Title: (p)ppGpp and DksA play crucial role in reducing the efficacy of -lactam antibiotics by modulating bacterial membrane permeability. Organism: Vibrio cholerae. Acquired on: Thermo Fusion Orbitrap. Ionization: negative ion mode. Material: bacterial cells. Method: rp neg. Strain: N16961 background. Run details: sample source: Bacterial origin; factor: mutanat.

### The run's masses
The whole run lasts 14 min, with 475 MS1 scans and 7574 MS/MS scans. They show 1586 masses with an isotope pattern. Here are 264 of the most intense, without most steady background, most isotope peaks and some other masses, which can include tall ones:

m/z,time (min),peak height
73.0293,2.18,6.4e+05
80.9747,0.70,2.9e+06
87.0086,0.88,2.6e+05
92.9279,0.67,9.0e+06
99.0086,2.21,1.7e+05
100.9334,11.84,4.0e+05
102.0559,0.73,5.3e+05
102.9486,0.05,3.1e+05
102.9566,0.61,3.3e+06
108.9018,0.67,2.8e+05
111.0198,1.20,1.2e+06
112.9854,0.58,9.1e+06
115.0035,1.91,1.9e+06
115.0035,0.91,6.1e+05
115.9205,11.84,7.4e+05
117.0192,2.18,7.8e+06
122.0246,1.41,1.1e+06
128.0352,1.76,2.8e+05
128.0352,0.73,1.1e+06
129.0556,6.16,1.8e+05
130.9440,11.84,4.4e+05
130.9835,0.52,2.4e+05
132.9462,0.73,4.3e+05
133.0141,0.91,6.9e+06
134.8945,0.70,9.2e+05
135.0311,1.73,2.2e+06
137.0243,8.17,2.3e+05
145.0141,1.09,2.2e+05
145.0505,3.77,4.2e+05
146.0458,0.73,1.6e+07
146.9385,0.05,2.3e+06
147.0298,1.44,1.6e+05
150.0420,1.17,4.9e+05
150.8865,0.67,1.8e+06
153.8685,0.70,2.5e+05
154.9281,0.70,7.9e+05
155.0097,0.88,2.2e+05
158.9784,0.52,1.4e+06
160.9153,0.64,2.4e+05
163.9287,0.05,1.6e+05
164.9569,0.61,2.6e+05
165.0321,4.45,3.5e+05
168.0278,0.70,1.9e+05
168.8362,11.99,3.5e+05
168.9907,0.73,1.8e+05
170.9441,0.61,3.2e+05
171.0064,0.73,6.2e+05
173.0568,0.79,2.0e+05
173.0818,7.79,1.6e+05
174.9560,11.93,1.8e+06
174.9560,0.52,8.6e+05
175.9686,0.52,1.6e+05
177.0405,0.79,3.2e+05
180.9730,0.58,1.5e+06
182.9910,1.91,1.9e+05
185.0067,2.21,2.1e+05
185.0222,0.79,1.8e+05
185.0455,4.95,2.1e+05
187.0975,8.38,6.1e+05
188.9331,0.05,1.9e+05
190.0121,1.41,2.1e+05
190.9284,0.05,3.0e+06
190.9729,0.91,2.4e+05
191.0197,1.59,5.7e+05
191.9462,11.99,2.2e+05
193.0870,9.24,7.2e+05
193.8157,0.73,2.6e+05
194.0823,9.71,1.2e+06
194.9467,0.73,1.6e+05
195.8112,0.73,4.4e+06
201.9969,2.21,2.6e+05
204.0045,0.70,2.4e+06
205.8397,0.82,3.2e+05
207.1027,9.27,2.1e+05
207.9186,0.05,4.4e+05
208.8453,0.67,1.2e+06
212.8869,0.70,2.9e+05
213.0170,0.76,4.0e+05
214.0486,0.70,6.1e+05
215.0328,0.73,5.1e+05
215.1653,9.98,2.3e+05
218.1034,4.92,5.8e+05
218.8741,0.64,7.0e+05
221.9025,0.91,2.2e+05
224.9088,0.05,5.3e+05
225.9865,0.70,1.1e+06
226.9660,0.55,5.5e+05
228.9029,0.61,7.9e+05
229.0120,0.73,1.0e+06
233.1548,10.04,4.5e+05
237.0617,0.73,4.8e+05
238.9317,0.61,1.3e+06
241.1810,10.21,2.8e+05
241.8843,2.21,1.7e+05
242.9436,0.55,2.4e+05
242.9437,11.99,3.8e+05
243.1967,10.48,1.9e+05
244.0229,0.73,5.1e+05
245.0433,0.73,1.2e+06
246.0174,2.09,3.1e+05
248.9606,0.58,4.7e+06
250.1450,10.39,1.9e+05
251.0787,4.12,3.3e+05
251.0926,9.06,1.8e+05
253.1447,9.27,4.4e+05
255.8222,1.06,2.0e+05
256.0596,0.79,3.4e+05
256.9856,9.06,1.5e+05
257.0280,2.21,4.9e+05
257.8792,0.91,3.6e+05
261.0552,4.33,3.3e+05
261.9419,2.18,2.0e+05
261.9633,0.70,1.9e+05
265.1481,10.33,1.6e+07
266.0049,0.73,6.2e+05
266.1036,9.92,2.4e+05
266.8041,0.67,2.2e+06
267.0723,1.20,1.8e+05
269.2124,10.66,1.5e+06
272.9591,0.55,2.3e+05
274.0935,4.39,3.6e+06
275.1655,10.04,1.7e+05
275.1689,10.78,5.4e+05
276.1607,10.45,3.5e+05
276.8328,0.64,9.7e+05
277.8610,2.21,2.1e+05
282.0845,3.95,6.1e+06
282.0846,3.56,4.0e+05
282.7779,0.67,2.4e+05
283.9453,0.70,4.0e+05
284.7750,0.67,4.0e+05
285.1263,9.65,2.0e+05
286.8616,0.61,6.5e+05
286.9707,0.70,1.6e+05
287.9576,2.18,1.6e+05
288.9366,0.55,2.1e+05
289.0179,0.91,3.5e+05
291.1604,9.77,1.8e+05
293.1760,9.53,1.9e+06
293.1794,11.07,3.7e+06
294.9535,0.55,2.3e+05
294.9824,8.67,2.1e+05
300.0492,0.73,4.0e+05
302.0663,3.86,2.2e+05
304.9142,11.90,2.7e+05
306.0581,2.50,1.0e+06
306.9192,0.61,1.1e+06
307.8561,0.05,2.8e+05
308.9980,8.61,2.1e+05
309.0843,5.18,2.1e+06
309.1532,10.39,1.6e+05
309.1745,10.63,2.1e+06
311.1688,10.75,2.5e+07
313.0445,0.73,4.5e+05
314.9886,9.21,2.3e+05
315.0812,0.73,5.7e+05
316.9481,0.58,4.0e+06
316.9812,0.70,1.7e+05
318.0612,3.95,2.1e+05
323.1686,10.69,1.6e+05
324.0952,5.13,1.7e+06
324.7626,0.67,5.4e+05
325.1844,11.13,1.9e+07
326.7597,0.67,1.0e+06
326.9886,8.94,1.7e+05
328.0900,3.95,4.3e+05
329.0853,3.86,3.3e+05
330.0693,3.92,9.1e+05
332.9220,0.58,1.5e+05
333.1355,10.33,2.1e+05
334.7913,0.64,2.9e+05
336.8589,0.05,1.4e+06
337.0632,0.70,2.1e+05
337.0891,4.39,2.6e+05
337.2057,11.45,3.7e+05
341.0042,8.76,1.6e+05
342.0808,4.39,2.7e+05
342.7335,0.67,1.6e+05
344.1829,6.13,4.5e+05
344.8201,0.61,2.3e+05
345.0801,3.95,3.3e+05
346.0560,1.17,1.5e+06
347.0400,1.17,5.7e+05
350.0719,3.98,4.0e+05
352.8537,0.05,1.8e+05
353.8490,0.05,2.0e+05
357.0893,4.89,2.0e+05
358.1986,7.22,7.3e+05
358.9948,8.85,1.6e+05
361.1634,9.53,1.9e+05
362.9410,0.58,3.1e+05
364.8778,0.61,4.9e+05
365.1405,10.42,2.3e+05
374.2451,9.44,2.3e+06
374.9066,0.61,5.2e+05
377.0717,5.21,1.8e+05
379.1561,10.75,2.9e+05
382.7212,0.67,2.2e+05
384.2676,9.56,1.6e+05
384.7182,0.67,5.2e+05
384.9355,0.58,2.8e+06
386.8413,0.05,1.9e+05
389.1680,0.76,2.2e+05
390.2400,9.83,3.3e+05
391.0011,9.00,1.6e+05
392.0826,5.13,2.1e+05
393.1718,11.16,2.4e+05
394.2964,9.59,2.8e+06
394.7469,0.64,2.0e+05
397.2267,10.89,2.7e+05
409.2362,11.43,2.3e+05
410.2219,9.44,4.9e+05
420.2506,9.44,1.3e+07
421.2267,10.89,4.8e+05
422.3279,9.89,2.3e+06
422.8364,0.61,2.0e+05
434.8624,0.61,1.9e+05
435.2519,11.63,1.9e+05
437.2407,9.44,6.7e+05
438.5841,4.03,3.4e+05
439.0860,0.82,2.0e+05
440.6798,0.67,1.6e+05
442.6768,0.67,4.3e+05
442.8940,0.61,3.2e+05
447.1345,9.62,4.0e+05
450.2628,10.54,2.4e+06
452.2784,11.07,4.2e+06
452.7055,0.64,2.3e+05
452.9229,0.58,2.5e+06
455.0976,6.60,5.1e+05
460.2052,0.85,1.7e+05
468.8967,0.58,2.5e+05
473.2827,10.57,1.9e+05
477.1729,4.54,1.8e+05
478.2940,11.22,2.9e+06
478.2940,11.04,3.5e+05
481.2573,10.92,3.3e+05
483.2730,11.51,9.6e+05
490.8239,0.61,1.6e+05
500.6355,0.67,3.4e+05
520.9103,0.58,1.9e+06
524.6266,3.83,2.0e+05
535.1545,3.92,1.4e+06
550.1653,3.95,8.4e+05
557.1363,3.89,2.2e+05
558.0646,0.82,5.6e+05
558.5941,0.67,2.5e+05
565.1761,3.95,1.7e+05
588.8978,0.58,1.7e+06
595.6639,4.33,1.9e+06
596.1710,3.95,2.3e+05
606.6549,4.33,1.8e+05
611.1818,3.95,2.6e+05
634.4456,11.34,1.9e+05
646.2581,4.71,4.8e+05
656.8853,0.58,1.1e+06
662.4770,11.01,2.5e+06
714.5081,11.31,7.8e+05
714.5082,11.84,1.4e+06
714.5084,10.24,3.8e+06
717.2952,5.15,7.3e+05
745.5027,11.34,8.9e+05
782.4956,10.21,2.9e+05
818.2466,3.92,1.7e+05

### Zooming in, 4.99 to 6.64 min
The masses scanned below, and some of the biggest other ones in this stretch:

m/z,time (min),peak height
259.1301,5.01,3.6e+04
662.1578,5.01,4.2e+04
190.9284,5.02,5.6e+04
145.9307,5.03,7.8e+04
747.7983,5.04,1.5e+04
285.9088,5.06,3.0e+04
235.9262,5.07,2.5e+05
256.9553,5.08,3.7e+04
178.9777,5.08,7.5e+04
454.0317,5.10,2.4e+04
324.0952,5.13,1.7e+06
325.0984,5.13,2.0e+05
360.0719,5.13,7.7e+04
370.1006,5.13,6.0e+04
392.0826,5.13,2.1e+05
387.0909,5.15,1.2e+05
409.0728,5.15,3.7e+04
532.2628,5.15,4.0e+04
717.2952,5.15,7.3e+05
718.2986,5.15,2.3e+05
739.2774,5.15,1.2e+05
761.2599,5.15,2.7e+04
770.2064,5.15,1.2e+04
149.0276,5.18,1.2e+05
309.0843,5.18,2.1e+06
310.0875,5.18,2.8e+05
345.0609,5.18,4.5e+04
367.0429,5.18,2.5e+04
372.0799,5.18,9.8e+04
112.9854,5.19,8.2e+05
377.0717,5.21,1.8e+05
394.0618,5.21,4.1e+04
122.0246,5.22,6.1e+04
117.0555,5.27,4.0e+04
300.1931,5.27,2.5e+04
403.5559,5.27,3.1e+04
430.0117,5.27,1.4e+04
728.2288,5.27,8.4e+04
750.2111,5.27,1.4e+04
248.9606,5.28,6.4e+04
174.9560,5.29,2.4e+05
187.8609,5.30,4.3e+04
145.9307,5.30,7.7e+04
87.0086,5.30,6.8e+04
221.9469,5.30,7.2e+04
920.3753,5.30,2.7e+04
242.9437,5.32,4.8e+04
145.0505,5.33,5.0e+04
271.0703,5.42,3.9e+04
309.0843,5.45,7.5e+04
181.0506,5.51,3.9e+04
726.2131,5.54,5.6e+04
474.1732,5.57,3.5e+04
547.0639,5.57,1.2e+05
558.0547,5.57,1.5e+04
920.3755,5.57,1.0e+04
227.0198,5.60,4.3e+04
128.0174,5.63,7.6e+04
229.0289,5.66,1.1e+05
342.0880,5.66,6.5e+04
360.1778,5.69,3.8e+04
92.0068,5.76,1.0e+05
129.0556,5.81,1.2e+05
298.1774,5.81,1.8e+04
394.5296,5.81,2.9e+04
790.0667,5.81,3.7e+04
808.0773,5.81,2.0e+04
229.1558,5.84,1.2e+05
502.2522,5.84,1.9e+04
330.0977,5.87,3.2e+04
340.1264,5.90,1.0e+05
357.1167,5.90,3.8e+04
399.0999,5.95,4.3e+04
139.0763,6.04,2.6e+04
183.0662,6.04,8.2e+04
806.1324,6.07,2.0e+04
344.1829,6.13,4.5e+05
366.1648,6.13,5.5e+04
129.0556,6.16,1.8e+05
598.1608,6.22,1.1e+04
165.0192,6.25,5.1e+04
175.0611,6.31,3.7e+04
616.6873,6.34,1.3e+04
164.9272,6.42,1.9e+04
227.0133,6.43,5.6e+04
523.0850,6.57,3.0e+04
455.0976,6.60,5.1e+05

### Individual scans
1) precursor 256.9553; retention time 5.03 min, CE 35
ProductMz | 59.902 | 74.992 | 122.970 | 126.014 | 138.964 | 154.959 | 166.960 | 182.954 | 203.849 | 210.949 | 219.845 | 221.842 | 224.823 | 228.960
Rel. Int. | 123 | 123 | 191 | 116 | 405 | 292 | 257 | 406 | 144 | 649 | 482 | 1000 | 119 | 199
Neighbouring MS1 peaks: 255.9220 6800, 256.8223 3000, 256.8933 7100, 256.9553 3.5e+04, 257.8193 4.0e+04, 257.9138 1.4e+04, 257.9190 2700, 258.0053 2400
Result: Likely inorganic or metal-containing ion. Estimated probability 0.80.

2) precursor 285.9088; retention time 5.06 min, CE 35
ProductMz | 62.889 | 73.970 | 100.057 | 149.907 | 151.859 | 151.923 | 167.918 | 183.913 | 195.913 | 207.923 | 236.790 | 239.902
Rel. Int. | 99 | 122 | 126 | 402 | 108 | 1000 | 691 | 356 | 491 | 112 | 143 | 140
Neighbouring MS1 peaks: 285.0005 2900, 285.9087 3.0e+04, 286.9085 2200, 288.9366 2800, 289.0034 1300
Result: Likely inorganic or metal-containing ion. Estimated probability 0.80.

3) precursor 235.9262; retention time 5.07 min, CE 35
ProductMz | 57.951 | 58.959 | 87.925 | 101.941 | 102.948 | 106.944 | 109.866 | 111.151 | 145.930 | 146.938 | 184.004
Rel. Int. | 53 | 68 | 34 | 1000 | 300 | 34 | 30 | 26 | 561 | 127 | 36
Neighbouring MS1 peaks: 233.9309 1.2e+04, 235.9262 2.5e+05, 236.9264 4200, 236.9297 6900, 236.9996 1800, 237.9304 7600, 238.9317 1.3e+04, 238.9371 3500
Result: Likely inorganic or metal-containing ion. Estimated probability 0.80.

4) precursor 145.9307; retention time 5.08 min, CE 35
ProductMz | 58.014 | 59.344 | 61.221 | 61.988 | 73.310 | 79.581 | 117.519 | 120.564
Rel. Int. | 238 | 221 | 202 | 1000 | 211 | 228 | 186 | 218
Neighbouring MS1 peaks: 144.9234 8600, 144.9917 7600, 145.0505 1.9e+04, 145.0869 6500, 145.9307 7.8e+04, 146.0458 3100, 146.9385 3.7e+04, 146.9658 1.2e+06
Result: Likely inorganic or metal-containing ion. This scan alone may not settle the call. Estimated probability 0.78.

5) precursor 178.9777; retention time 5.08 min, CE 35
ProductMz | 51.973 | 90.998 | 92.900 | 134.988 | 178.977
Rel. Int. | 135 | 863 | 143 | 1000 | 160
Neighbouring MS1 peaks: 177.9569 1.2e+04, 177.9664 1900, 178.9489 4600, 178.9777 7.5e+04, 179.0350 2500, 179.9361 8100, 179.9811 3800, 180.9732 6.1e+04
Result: Likely inorganic or metal-containing ion. Estimated probability 0.65.

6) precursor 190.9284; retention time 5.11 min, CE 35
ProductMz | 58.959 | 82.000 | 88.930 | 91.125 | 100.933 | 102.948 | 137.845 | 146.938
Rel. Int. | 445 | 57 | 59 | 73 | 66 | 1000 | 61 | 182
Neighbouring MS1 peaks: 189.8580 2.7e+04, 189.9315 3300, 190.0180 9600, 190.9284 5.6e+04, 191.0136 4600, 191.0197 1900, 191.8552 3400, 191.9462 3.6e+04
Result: Likely inorganic or metal-containing ion. Estimated probability 0.80.

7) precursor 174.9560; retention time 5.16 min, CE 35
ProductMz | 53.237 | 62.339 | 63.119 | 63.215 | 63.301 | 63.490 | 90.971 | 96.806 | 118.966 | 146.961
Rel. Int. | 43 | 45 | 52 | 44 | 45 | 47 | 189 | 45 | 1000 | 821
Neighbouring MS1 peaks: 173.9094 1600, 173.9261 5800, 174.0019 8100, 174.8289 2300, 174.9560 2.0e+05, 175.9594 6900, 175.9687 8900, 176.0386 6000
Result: Reads as calcium adduct ion (CaC3H3O6-). Estimated probability 0.89.

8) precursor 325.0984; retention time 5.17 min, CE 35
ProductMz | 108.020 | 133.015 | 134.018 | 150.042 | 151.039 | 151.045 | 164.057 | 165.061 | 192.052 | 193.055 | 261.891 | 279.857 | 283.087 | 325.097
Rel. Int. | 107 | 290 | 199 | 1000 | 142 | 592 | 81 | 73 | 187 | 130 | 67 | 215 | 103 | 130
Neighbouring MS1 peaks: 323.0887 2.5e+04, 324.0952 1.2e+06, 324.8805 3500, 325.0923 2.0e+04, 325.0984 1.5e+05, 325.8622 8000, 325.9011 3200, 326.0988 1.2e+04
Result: Ion C12H14N5O6-, likely [M-H]- of C12H15N5O6; structure open. What was isolated is the M+1 isotope of that ion. Estimated probability 0.93.

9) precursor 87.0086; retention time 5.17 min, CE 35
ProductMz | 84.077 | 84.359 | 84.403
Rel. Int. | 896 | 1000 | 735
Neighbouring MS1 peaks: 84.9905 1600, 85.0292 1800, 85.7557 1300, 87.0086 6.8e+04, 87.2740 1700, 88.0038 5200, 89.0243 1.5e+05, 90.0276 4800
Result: The ion is C3H3O3-. May be an in-source fragment. Much of the strong signal is not assigned to this ion.

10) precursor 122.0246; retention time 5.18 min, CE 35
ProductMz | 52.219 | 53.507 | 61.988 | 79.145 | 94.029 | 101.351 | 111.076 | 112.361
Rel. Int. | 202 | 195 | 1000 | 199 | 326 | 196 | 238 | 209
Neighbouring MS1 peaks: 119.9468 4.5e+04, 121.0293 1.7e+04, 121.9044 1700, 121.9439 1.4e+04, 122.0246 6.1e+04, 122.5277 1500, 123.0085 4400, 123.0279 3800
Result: The ion is C6H4NO2-. This scan alone may not settle the call. Much of the strong signal is not assigned to this ion.

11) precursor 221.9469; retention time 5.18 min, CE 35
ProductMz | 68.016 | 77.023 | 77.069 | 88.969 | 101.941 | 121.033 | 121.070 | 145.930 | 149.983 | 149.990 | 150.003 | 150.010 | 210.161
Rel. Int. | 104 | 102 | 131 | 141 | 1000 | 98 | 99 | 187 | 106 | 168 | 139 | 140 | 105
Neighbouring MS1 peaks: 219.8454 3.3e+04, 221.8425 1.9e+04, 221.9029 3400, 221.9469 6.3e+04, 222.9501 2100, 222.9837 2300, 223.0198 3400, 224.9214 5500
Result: Likely inorganic or metal-containing ion. Estimated probability 0.80.

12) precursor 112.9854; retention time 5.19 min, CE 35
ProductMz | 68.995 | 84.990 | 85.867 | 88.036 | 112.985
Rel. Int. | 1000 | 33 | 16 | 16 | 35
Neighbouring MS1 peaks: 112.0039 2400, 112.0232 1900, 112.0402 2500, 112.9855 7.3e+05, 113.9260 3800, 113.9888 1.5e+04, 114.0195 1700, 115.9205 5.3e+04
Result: [M-H]- of C2HF3O2; best candidate, uncertain: Trifluoroacetic acid, O=C(O)C(F)(F)F. Estimated probability 0.51.
Assigned peaks:
112.985 = precursor
68.995 = CF3- loss of CO2
Candidates for C2HF3O2 [M-H]-, with the chance of each:
Trifluoroacetic acid, O=C(O)C(F)(F)F 0.51
not listed 0.49

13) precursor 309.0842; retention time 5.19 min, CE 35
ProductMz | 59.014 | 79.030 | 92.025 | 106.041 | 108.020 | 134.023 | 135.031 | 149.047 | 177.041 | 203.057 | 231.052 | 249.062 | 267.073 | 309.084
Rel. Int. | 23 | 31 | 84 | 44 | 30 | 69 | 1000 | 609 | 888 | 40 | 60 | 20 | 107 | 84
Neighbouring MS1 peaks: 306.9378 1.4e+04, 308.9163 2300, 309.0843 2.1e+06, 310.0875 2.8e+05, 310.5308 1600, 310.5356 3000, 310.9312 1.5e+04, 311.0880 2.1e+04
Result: The ion is C12H13N4O6-. Estimated probability 1.00.
Assigned peaks:
309.084 = precursor
267.073 = C10H11N4O5- loss of C2H2O
231.052 = C10H7N4O3- loss of C2H6O3
203.057 = C9H7N4O2- loss of C3H6O4
177.041 = C7H5N4O2- loss of C5H8O4
149.047 = C6H5N4O- loss of C6H8O5
135.031 = C5H3N4O- loss of C7H10O5
106.041 = C5H4N3-
92.025 = C4H2N3-

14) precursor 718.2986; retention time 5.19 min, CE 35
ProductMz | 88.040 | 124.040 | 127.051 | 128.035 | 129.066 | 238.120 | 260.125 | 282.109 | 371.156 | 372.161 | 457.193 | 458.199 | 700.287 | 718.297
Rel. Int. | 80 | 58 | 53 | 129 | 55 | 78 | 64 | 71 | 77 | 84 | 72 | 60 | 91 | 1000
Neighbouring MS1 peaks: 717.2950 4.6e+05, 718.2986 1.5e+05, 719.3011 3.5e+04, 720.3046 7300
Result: Ion C29H45N6O15-, likely [M-H]- of C29H46N6O15; structure open. What was isolated is the M+1 isotope of that ion. Estimated probability 0.87.

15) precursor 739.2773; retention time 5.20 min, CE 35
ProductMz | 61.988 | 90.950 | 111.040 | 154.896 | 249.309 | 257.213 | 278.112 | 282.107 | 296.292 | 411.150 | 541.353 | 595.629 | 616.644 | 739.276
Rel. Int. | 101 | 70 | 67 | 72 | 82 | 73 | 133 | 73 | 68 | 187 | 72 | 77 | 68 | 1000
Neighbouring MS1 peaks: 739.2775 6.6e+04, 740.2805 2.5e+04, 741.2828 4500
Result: The ion is C29H44N6NaO15-. Another ion of the same compound would help confirm this. Estimated probability 0.92.
Assigned peaks:
739.276 = precursor
282.107 = C10H17N3NaO5-
278.112 = C11H17N3NaO4-
257.213 = C15H29O3-

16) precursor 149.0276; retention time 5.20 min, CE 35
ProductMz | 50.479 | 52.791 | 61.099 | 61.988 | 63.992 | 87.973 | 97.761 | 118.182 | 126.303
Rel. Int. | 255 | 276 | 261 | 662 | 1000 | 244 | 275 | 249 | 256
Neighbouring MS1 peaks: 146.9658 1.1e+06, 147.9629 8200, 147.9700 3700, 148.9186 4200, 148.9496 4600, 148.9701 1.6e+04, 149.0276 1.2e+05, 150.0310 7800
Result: Tentative composition C5H9O3S-. This scan alone may not settle the call. Much of the strong signal is not assigned to this ion.

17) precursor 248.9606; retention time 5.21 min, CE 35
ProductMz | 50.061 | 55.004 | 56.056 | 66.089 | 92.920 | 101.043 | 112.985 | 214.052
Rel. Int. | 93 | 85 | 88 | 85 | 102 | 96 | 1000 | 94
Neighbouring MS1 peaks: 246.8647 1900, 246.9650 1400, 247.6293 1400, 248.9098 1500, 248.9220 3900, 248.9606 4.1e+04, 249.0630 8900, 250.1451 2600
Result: Likely inorganic or metal-containing ion. This scan alone may not settle the call. Estimated probability 0.78.

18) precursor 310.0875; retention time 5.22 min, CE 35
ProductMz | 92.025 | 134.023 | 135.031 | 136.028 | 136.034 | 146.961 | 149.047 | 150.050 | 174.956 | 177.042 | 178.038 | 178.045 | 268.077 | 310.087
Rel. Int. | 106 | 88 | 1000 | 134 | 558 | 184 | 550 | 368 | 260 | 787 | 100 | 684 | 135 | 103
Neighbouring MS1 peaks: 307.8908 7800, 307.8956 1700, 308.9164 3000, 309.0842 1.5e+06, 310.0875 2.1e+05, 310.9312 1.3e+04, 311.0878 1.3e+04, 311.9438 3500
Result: Ion C12H13N4O6-, likely [M-H]- of C12H14N4O6; structure open. What was isolated is the M+1 isotope of that ion. Estimated probability 0.93.

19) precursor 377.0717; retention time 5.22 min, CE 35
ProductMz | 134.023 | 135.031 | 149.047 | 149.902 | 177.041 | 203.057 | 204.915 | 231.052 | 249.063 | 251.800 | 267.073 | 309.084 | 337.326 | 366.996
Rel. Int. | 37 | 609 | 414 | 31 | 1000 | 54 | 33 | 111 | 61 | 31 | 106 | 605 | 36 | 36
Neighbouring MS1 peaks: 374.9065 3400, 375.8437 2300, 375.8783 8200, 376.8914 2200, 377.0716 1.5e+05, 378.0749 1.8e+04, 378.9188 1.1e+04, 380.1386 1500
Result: Appears at about the same time as scan 13, and the two masses fit one molecule, C12H14N4O6, as [M-H]- there and [M-H+HCOONa]- here. That would make the ion C13H14N4NaO8-.
Assigned peaks:
309.084 = C12H13N4O6- loss of CHNaO2
267.073 = C10H11N4O5- loss of C3H3NaO3
249.063 = C10H9N4O4- loss of C3H5NaO4
231.052 = C10H7N4O3- loss of C3H7NaO5
203.057 = C9H7N4O2- loss of C4H7NaO6
177.041 = C7H5N4O2-
149.047 = C6H5N4O-
135.031 = C5H3N4O-

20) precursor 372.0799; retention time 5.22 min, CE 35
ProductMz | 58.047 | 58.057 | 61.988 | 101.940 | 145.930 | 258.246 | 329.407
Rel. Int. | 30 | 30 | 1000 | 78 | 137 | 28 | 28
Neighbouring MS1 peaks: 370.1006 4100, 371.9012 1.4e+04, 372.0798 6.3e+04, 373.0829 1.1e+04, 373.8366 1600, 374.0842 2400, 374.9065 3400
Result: Appears at about the same time as scan 19, and the two masses fit one molecule, C12H14N4O6, as [M-H+HCOONa]- there and [M+NO3]- here. Without that clue: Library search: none. No formula scored well.

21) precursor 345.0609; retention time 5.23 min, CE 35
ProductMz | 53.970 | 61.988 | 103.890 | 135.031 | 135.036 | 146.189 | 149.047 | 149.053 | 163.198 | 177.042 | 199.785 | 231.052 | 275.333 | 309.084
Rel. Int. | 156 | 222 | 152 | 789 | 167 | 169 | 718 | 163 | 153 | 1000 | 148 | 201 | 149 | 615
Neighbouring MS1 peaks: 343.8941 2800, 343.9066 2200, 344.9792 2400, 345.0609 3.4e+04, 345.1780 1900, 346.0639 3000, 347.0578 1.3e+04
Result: Elutes with scan 19, and the two masses fit one molecule, C12H14N4O6, as [M-H+HCOONa]- there and [M+Cl]- here. So this ion is probably C12H14ClN4O6-.
Assigned peaks:
309.084 = C12H13N4O6- loss of HCl
231.052 = C10H7N4O3-
177.042 = C7H5N4O2- loss of C5H9ClO4
149.047 = C6H5N4O- loss of C6H9ClO5
135.031 = C5H3N4O-

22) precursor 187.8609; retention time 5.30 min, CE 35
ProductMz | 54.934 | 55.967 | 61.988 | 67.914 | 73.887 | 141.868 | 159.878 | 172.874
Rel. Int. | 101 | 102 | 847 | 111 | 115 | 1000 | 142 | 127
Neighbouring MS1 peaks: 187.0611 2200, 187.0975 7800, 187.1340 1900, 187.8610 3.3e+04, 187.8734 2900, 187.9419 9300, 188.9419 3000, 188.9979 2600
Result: Likely inorganic or metal-containing ion. This scan alone may not settle the call. Estimated probability 0.78.

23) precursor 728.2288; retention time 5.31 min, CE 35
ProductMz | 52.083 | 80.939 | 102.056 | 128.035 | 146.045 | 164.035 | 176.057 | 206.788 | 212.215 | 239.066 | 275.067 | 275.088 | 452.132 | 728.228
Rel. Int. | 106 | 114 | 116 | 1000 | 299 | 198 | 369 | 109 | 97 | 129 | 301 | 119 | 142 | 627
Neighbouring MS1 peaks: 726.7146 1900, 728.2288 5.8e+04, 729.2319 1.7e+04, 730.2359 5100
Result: Ion C30H34N9O13-, likely [M-H]- of C30H35N9O13; structure open. Estimated probability 0.96.
Assigned peaks:
728.228 = precursor
452.132 = C20H18N7O6-
275.088 = C10H15N2O7-
275.067 = C13H11N2O5-
239.066 = C10H11N2O5-
176.057 = C7H6N5O-
164.035 = C8H6NO3-
146.045 = C5H8NO4-
128.035 = C5H6NO3-
102.056 = C4H8NO2-

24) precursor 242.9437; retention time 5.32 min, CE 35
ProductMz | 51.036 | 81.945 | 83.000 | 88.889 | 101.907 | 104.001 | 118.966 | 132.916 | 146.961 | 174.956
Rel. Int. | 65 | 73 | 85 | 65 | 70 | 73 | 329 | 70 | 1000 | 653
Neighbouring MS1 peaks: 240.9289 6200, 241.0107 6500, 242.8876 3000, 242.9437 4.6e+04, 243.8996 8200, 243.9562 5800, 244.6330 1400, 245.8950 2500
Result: Likely inorganic or metal-containing ion. This scan alone may not settle the call. Estimated probability 0.78.

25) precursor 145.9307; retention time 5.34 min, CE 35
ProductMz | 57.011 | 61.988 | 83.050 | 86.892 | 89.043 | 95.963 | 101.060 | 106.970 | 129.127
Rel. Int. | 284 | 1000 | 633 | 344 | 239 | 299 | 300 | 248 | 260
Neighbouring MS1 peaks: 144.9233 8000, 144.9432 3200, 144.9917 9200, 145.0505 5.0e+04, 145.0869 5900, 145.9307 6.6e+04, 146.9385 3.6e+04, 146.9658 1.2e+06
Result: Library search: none. No formula scored well.

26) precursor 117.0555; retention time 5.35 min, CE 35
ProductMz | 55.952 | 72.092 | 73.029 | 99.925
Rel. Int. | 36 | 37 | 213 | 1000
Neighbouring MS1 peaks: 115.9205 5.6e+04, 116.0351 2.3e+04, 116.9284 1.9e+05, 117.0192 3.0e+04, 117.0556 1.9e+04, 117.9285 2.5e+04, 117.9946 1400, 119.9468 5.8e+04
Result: Tentative composition C5H9O3-. Much of the strong signal is not assigned to this ion. The spectrum may be mixed.

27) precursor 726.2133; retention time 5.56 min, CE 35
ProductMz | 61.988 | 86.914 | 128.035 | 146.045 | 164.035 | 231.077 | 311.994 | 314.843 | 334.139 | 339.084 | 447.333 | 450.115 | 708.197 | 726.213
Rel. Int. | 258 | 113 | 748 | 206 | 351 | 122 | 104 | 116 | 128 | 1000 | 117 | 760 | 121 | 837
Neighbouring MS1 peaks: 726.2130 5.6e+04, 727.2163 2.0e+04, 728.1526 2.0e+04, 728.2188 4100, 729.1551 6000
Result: The ion is C30H32N9O13-. Estimated probability 0.96.
Assigned peaks:
726.213 = precursor
334.139 = C14H18N6O4-•
231.077 = C12H11N2O3-
164.035 = C8H6NO3-
146.045 = C5H8NO4-
128.035 = C5H6NO3-

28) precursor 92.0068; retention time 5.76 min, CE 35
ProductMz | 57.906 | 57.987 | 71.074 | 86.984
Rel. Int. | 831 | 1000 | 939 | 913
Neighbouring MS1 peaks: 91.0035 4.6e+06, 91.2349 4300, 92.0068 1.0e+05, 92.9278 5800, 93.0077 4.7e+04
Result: Likely inorganic or metal-containing ion. Estimated probability 0.65.

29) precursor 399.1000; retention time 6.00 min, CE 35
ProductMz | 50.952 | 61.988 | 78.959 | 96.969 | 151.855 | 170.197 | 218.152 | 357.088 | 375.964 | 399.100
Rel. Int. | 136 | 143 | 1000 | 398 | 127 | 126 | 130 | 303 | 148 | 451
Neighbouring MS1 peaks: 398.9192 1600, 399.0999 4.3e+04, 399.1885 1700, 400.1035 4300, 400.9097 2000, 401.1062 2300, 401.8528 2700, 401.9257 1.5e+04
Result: The ion is C13H24N2O8PS-. Estimated probability 0.98.
Assigned peaks:
399.100 = precursor
357.088 = C11H22N2O7PS- loss of C2H2O
96.969 = H2O4P-
78.959 = O3P-

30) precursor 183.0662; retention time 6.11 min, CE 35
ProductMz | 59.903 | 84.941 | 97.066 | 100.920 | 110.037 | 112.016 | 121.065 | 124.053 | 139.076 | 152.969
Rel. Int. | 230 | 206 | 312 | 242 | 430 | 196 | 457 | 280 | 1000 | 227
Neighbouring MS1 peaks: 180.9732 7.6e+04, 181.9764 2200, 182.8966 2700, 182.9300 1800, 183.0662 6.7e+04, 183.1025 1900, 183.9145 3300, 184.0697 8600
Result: Ion C9H11O4-, likely [M-H]- of C9H12O4; structure open. Estimated probability 0.94.
Assigned peaks:
139.076 = C8H11O2- loss of CO2
124.053 = C7H8O2-•
121.065 = C8H9O- loss of CH2O3
112.016 = C5H4O3-•
110.037 = C6H6O2-•
97.066 = C6H9O- loss of C3H2O3

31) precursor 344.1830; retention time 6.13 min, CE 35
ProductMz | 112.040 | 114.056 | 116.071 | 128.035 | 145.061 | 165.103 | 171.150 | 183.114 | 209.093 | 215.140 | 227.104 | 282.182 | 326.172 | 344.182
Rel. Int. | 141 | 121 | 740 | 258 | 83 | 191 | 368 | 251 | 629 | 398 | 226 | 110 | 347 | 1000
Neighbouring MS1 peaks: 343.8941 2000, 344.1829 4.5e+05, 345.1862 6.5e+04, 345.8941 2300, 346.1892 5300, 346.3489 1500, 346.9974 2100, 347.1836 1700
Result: Ion C15H26N3O6-, likely [M-H]- of C15H27N3O6; structure open. Estimated probability 1.00.
Assigned peaks:
344.182 = precursor
326.172 = C15H24N3O5- loss of H2O
282.182 = C14H24N3O3- loss of CH2O3
227.104 = C10H15N2O4- loss of C5H11NO2
215.140 = C10H19N2O3- loss of C5H7NO3
209.093 = C10H13N2O3- loss of C5H13NO3
183.114 = C9H15N2O2- loss of C6H11NO4
171.150 = C9H19N2O- loss of C6H7NO5
165.103 = C9H13N2O- loss of C6H13NO5
145.061 = C5H9N2O3- loss of C10H17NO3
128.035 = C5H6NO3-
116.071 = C5H10NO2-
114.056 = C5H8NO2-
112.040 = C5H6NO2-

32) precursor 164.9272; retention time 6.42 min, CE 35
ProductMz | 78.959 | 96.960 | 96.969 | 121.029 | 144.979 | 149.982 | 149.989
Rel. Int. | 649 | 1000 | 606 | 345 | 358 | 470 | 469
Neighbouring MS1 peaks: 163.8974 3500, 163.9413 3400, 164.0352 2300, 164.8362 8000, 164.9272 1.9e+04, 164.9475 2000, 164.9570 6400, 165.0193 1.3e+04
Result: Likely inorganic or metal-containing ion. Estimated probability 0.80. The spectrum may be mixed.

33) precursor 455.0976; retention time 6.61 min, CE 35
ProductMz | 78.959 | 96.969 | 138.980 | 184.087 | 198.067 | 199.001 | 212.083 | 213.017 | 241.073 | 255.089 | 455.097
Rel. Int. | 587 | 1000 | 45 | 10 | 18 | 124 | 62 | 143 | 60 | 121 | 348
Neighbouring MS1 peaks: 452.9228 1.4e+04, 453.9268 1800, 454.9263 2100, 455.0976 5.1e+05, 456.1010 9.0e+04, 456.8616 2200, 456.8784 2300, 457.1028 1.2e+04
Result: Level 2: flavin mononucleotide | C17H21N4O9P | [M-H]- | Cc1cc2nc3c(O)nc(=O)nc-3n(CC(O)C(O)C(O)COP(=O)(O)O)c2cc1C.
Assigned peaks:
455.097 = precursor
255.089 = C13H11N4O2- from *Cn1c2nc(=O)nc(O)c-2nc2cc(C)c(C)cc21
241.073 = C12H9N4O2- from *n1c2nc(=O)nc(O)c-2nc2cc(C)c(C)cc21
213.017 = C5H10O7P- from *CC(O)C(O)C(O)COP(=O)(O)O
212.083 = C12H10N3O-
199.001 = C4H8O7P- from *C(O)C(O)C(O)COP(=O)(O)O
198.067 = C11H8N3O-
138.980 = C2H4O5P-
96.969 = H2O4P- dihydrogen phosphate
78.959 = O3P- metaphosphate

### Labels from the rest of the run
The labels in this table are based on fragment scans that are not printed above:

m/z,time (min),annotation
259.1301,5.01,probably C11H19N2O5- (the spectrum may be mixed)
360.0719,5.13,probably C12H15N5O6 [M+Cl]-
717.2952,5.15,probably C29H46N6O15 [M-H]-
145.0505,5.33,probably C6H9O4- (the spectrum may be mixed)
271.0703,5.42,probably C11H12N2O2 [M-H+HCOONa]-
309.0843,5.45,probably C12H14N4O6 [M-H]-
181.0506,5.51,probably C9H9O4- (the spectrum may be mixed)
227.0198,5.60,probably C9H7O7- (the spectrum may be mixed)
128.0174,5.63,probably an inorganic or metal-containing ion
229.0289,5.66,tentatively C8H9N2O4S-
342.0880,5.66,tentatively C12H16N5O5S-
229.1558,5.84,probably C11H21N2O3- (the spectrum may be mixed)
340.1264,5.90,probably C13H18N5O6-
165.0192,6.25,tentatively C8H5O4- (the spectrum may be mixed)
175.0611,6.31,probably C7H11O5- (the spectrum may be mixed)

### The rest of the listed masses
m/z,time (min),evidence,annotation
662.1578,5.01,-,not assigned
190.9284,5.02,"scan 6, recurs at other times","probably an inorganic or metal-containing ion (perhaps background, or a peak's tail)"
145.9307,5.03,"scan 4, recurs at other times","probably an inorganic or metal-containing ion (perhaps background, or a peak's tail)"
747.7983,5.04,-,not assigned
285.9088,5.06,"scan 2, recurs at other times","probably an inorganic or metal-containing ion (perhaps background, or a peak's tail)"
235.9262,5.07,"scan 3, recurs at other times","probably an inorganic or metal-containing ion (perhaps background, or a peak's tail)"
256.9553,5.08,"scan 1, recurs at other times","probably an inorganic or metal-containing ion (perhaps background, or a peak's tail)"
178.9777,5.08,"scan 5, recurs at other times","probably an inorganic or metal-containing ion (perhaps background, or a peak's tail)"
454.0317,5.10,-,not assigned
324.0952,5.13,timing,probably [M-H]- of the molecule that gives 360.0719 (C12H15N5O6)
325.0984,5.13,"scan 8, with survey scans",probably an isotope peak of 324.0952
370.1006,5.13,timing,probably [M+HCOO]- of the molecule that gives 360.0719 (C12H15N5O6)
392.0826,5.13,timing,probably [M-H+HCOONa]- of the molecule that gives 360.0719 (C12H15N5O6)
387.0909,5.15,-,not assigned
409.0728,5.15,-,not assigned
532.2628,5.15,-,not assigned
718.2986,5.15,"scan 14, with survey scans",probably an isotope peak of 717.2952
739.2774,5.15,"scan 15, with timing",probably [M+Na-2H]- of the molecule that gives 717.2952 (C29H46N6O15)
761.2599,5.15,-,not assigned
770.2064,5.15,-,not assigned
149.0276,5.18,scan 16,tentatively C5H9O3S- (the spectrum may be mixed)
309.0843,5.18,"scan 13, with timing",probably [M-H]- of the molecule that gives 377.0717 (C12H14N4O6)
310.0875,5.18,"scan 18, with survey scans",probably an isotope peak of 309.0843
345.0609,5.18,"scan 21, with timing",probably [M+Cl]- of the molecule that gives 377.0717 (C12H14N4O6)
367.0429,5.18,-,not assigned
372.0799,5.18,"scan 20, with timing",probably [M+NO3]- of the molecule that gives 377.0717 (C12H14N4O6)
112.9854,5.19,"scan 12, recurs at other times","tentatively Trifluoroacetic acid, C2HF3O2 [M-H]-, usually a lab contaminant (perhaps background, or a peak's tail)"
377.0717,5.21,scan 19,probably C12H14N4O6 [M-H+HCOONa]-
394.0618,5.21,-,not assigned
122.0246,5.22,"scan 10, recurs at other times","probably C6H4NO2- (the spectrum may be mixed) (perhaps background, or a peak's tail)"
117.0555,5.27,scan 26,tentatively C5H9O3- (the spectrum may be mixed)
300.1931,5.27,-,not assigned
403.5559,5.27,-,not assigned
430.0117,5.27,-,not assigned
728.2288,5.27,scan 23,probably C30H35N9O13 [M-H]-
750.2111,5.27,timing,probably [M+Na-2H]- of the molecule that gives 728.2288 (C30H35N9O13)
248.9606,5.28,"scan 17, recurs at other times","probably an inorganic or metal-containing ion (perhaps background, or a peak's tail)"
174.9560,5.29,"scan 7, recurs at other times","probably a calcium adduct ion (perhaps background, or a peak's tail)"
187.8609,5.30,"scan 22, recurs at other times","probably an inorganic or metal-containing ion (perhaps background, or a peak's tail)"
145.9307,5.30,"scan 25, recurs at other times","not assigned (perhaps background, or a peak's tail)"
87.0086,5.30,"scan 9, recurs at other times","probably C3H3O3- (the spectrum may be mixed) (perhaps background, or a peak's tail)"
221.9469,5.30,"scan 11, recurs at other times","probably an inorganic or metal-containing ion (perhaps background, or a peak's tail)"
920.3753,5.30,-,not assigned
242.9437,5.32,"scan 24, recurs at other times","probably an inorganic or metal-containing ion (perhaps background, or a peak's tail)"
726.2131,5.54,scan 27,C30H32N9O13-
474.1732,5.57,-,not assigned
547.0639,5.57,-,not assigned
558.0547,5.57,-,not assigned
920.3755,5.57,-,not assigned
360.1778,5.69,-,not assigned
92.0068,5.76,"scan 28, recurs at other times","probably an inorganic or metal-containing ion (perhaps background, or a peak's tail)"
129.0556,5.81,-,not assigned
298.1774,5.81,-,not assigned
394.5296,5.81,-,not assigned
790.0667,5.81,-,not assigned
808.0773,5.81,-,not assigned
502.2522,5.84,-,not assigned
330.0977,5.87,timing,probably [M+Cl]- of the molecule that gives 340.1264 (C12H17N5O4)
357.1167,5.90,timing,probably [M+NO3]- of the molecule that gives 340.1264 (C12H17N5O4)
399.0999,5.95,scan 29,C13H24N2O8PS-
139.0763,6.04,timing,probably an in-source fragment of the molecule that gives 183.0662 (C9H12O4)
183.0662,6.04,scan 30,probably C9H12O4 [M-H]-
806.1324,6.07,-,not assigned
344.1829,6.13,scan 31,probably C15H27N3O6 [M-H]-
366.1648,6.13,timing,probably [M+Na-2H]- of the molecule that gives 344.1829 (C15H27N3O6)
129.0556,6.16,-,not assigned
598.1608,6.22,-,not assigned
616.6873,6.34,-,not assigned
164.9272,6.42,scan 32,probably an inorganic or metal-containing ion
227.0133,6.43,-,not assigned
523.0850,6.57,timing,probably [M-H+HCOONa]- of the molecule that gives 455.0976 (putatively flavin mononucleotide)
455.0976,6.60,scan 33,"putatively flavin mononucleotide, C17H21N4O9P [M-H]-"

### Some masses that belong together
- At 5.13 min, 4 masses probably come from one molecule, C12H15N5O6: 360.0719 [M+Cl]-, 324.0952 [M-H]-, 370.1006 [M+HCOO]- and 392.0826 [M-H+HCOONa]-.
- At 5.15 min, 2 masses probably come from one molecule, C29H46N6O15: 717.2952 [M-H]- and 739.2774 [M+Na-2H]-.
- At 5.21 min, 4 masses probably come from one molecule, C12H14N4O6: 377.0717 [M-H+HCOONa]-, 309.0843 [M-H]-, 345.0609 [M+Cl]- and 372.0799 [M+NO3]-.
- At 5.27 min, 2 masses probably come from one molecule, C30H35N9O13: 728.2288 [M-H]- and 750.2111 [M+Na-2H]-.
- At 5.90 min, 3 masses probably come from one molecule, C12H17N5O4: 340.1264 [M+HCOO]-, 330.0977 [M+Cl]- and 357.1167 [M+NO3]-.
- At 6.04 min, 2 masses probably come from one molecule, C9H12O4: 183.0662 [M-H]- and 139.0763 fragment.
- At 6.13 min, 2 masses probably come from one molecule, C15H27N3O6: 344.1829 [M-H]- and 366.1648 [M+Na-2H]-.
- At 6.60 min, 2 masses probably come from one molecule, putatively flavin mononucleotide (C17H21N4O9P): 455.0976 [M-H]- and 523.0850 [M-H+HCOONa]-.